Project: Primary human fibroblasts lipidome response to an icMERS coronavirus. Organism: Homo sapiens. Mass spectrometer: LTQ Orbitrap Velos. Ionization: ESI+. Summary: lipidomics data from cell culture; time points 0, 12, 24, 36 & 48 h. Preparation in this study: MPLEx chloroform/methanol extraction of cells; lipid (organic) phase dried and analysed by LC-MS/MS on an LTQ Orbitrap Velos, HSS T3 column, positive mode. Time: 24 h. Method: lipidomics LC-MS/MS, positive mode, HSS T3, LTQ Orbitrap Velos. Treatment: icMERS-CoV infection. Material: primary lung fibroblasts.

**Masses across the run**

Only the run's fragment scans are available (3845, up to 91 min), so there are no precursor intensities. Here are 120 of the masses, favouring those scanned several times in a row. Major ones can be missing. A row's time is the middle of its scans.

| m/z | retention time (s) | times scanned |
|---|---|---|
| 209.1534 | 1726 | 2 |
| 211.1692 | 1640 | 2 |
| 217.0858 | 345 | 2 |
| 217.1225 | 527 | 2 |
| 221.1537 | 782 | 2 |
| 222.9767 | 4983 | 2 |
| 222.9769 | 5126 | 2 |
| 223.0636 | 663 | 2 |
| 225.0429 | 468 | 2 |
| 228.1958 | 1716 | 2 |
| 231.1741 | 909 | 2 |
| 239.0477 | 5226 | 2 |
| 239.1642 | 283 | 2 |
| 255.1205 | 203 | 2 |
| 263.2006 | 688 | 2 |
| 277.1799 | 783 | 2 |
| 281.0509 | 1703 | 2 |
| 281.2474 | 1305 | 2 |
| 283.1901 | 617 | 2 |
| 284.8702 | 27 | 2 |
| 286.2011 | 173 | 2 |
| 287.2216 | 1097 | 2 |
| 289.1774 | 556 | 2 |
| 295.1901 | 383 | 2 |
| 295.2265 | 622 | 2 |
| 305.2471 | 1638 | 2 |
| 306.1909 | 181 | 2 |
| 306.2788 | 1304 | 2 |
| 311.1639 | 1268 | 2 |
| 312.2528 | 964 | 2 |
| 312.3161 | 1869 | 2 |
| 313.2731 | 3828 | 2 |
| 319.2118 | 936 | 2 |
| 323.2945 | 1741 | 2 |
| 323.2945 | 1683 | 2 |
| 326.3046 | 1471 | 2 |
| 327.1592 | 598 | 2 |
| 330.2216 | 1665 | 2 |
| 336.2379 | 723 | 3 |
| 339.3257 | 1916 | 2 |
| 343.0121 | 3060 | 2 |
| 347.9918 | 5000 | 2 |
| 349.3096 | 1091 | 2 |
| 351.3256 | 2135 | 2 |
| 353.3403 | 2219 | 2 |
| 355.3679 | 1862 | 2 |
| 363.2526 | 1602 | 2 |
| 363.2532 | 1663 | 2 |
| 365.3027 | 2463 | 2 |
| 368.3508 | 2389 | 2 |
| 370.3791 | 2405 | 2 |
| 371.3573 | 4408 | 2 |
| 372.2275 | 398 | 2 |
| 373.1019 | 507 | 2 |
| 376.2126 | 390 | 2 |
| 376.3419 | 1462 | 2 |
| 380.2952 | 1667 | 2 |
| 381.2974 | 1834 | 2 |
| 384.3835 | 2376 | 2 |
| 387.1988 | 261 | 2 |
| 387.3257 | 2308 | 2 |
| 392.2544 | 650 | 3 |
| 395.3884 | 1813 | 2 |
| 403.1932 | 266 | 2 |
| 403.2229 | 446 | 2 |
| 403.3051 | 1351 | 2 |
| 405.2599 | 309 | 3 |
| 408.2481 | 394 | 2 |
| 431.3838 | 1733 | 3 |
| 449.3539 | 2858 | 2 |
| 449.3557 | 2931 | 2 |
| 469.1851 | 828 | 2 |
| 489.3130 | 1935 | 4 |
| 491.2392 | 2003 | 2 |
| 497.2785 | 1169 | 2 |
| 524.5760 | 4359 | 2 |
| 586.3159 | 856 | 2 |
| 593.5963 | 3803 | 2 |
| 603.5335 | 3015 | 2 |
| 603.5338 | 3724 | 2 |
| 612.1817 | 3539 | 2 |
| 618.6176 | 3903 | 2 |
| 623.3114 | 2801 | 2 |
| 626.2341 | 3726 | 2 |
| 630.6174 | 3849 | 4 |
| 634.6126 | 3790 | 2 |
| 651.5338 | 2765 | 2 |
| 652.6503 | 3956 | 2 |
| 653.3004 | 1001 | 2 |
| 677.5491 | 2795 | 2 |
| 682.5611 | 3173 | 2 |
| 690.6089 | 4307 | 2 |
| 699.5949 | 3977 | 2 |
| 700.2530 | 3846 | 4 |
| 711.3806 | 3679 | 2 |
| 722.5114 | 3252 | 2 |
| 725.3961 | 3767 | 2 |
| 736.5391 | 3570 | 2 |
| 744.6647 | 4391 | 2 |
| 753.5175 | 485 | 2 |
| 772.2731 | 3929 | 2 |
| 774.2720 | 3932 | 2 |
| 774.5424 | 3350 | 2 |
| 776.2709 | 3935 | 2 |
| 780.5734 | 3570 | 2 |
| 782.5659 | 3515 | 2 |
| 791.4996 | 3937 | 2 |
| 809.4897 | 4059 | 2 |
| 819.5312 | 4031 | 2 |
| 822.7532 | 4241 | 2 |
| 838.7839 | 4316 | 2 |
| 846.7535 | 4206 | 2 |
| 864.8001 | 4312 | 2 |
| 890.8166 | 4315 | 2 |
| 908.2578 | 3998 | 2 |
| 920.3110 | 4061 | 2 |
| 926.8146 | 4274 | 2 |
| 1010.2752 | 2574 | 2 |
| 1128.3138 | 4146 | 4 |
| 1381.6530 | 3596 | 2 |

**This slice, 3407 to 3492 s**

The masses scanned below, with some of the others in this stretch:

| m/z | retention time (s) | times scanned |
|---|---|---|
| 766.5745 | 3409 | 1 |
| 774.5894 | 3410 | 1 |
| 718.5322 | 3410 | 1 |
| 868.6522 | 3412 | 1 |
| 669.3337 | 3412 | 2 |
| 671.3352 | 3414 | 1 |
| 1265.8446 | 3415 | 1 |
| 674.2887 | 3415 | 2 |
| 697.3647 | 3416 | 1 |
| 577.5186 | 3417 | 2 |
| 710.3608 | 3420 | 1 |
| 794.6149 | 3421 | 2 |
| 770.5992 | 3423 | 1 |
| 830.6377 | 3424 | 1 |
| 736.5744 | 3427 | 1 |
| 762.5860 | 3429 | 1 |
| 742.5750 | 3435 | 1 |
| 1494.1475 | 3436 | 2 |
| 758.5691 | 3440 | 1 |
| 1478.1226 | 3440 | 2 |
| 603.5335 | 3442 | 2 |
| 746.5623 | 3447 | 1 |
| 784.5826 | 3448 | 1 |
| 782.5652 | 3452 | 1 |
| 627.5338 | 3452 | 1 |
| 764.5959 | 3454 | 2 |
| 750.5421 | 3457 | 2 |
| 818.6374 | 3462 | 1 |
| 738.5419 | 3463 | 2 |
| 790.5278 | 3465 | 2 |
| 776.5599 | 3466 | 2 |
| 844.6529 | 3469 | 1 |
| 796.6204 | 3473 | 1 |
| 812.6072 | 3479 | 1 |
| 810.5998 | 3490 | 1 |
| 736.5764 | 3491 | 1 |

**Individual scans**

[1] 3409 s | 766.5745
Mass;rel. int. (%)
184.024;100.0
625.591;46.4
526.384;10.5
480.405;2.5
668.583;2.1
Best ion formula, uncertain: C44H81NO7P+. This ion alone may not settle the call.

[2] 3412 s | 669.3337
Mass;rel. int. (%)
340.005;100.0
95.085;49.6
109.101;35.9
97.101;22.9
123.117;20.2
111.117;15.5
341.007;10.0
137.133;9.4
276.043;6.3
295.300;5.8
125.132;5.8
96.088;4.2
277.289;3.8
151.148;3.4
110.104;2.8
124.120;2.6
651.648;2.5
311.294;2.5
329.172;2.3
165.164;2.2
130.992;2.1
By mass alone: 137.133 C10H17+, 125.132 C9H17+, 123.117 C9H15+, 111.117 C8H15+, 109.101 C8H13+, 97.101 C7H13+, 95.085 C7H11+.

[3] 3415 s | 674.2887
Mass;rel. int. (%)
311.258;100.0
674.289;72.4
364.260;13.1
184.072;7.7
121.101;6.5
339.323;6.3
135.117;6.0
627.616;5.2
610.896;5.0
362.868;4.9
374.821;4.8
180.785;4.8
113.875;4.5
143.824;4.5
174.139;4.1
By mass alone: 135.117 C10H15+, 121.101 C9H13+.

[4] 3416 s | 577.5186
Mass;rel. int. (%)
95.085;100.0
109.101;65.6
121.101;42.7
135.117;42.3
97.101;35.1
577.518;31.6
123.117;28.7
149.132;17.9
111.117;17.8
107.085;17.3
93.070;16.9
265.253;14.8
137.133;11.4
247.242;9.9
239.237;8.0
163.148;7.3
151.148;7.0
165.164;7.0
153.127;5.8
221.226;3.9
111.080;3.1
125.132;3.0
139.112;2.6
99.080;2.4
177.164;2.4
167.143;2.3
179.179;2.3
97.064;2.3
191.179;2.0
Composition C37H69O4+; not identified further. Class: Glycerolipids.
Peak formulas, by exact mass:
  93.070 C7H9+
  95.085 C7H11+
  97.101 C7H13+
  107.085 C8H11+
  109.101 C8H13+
  111.117 C8H15+
  121.101 C9H13+
  123.117 C9H15+
  135.117 C10H15+
  137.133 C10H17+
  149.132 C11H17+
  151.148 C11H19+
  153.127 C10H17O+
  163.148 C12H19+
  165.164 C12H21+
  239.237 C16H31O+
  247.242 C18H31+
  265.253 C18H33O+
  577.518 C37H69O4+ precursor

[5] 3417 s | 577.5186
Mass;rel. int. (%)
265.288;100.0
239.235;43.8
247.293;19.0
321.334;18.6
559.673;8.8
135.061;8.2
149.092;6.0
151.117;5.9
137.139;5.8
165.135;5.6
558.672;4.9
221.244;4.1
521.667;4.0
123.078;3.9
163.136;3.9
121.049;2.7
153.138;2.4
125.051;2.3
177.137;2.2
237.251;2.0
Best ion formula, uncertain: C37H69O4+.

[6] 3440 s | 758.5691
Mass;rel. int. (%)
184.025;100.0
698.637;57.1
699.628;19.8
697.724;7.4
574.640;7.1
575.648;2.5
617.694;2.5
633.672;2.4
Best ion formula, uncertain: C42H81NO8P+. This scan alone may not settle the call.

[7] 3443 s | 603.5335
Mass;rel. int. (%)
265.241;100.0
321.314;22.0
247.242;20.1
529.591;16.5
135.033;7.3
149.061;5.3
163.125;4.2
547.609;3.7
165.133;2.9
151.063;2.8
Best ion formula, uncertain: C39H71O4+.

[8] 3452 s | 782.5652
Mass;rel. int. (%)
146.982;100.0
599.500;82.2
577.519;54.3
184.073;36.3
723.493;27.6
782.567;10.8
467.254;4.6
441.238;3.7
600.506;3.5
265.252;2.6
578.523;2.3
Lipid PC 34:1 (C42H82NO8P, [M+Na]+); chains and positions are not fixed.
Peak formulas, by exact mass:
  146.982 C2H5NaO4P+
  467.254 C23H41NaO6P+
  723.493 C39H73NaO8P+ (C3H9N lost)
  782.567 C42H82NNaO8P+ precursor

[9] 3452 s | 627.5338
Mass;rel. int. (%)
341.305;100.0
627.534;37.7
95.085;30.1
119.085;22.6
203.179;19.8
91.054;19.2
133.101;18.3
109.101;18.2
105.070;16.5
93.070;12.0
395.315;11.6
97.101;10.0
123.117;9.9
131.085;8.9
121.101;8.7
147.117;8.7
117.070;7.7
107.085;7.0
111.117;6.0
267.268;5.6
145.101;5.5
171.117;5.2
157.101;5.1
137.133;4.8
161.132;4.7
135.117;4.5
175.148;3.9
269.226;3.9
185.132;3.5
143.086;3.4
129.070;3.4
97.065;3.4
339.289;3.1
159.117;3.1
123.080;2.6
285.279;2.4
C41H71O4+; most likely C41H72O5 as [M+H-H2O]+. No structure assigned. Class: Glycerolipids.
Peak formulas, by exact mass:
  91.054 C7H7+
  93.070 C7H9+
  95.085 C7H11+
  97.101 C7H13+
  105.070 C8H9+
  107.085 C8H11+
  109.101 C8H13+
  111.117 C8H15+
  117.070 C9H9+
  119.085 C9H11+
  121.101 C9H13+
  123.117 C9H15+
  131.085 C10H11+
  133.101 C10H13+
  135.117 C10H15+
  137.133 C10H17+
  145.101 C11H13+
  147.117 C11H15+
  157.101 C12H13+
  161.132 C12H17+
  171.117 C13H15+
  203.179 C15H23+
  267.268 C18H35O+
  341.305 C21H41O3+
  395.315 C24H43O4+
  627.534 C41H71O4+ precursor

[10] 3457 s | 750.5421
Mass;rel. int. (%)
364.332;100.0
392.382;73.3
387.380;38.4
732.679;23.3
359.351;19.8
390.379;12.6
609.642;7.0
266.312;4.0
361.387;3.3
Composition C43H77NO7P+; not identified further. This scan alone may not settle the call.

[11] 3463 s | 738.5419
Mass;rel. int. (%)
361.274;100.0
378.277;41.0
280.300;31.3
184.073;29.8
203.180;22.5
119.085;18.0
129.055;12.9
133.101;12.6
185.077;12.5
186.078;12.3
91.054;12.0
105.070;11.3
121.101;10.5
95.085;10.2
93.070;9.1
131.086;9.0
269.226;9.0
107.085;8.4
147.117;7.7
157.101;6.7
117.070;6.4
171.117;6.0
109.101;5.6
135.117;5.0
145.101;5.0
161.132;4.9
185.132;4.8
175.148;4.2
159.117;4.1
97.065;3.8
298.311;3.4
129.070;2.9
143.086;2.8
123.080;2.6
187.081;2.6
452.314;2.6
Composition C42H77NO7P+; not identified further. Class: Glycerophospholipids.
Peak formulas, by exact mass:
  91.054 C7H7+
  93.070 C7H9+
  95.085 C7H11+
  105.070 C8H9+
  107.085 C8H11+
  109.101 C8H13+
  117.070 C9H9+
  119.085 C9H11+
  121.101 C9H13+
  129.055 C6H9O3+
  131.086 C10H11+
  133.101 C10H13+
  135.117 C10H15+
  145.101 C11H13+
  147.117 C11H15+
  157.101 C12H13+
  159.117 C12H15+
  161.132 C12H17+
  171.117 C13H15+
  175.148 C13H19+
  184.073 C5H15NO4P+
  185.132 C14H17+
  203.180 C15H23+
  269.226 C20H29+
  280.300 C19H38N+
  361.274 C23H37O3+
  378.277 C19H41NO4P+

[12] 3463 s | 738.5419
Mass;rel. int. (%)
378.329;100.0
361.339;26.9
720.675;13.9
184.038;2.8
Composition C42H77NO7P+; not identified further. Class: Glycerophospholipids. This scan alone may not settle the call.

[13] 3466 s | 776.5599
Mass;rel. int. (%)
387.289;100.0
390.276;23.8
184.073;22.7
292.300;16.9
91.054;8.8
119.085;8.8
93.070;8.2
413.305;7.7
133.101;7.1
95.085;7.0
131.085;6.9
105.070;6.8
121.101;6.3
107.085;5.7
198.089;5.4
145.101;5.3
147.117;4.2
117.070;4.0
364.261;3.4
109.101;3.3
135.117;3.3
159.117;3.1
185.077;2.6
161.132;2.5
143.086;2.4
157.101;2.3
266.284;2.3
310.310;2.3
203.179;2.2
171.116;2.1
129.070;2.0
Composition C45H79NO7P+; not identified further. Class: Glycerophospholipids.
Peak formulas, by exact mass:
  91.054 C7H7+
  93.070 C7H9+
  95.085 C7H11+
  105.070 C8H9+
  107.085 C8H11+
  119.085 C9H11+
  121.101 C9H13+
  131.085 C10H11+
  133.101 C10H13+
  145.101 C11H13+
  147.117 C11H15+
  184.073 C5H15NO4P+
  198.089 C6H17NO4P+
  292.300 C20H38N+
  387.289 C25H39O3+
  390.276 C20H41NO4P+
  413.305 C27H41O3+

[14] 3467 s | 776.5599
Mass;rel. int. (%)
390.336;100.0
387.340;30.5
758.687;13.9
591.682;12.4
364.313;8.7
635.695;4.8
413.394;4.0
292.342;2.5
Composition C45H79NO7P+; not identified further. Class: Glycerophospholipids. This scan alone may not settle the call.
Peak formulas, by exact mass:
  390.336 C25H44NO2+

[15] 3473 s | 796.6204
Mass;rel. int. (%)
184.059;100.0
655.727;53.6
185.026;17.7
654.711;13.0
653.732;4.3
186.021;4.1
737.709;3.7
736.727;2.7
Best ion formula, uncertain: C46H87NO7P+.

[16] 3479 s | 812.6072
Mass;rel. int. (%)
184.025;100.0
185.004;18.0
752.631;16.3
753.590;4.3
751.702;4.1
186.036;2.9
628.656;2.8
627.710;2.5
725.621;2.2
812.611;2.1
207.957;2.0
Best ion formula, uncertain: C46H85NO8P+. What was isolated is the M+2 isotope of that ion.

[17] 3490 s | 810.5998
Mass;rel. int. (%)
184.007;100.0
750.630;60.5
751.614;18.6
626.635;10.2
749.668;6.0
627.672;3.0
Composition C46H85NO8P+; not identified further. Class: Glycerophospholipids. This scan alone may not settle the call.

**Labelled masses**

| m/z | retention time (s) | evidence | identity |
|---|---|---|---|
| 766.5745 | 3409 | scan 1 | tentatively C44H81NO7P+ |
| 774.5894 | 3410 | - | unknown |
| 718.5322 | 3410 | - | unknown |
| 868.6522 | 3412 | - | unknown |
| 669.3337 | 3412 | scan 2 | unknown |
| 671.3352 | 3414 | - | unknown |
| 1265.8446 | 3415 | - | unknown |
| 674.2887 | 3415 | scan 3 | unknown |
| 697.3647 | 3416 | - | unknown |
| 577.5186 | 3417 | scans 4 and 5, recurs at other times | C37H69O4+ (perhaps background, or a peak's tail) |
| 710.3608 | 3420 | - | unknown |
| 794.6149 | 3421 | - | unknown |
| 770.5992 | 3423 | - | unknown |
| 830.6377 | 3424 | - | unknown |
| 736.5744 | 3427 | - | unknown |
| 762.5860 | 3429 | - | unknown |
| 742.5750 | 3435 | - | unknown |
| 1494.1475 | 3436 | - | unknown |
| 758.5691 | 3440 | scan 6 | tentatively C42H81NO8P+ |
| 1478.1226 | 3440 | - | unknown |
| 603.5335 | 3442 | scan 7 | tentatively C39H71O4+ |
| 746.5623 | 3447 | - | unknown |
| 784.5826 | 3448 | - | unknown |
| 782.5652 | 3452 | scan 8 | PC 34:1, C42H82NO8P [M+Na]+ |
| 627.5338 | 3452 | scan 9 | probably C41H72O5 [M+H-H2O]+ |
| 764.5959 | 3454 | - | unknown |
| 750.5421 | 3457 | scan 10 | probably C43H77NO7P+ |
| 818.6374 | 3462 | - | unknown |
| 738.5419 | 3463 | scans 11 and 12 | C42H77NO7P+ |
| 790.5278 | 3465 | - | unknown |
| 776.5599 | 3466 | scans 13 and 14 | C45H79NO7P+ |
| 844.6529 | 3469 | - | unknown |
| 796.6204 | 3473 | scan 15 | tentatively C46H87NO7P+ |
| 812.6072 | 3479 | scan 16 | perhaps an isotope peak of C46H85NO8P+ |
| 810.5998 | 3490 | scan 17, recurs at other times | probably C46H85NO8P+ (perhaps background, or a peak's tail) |
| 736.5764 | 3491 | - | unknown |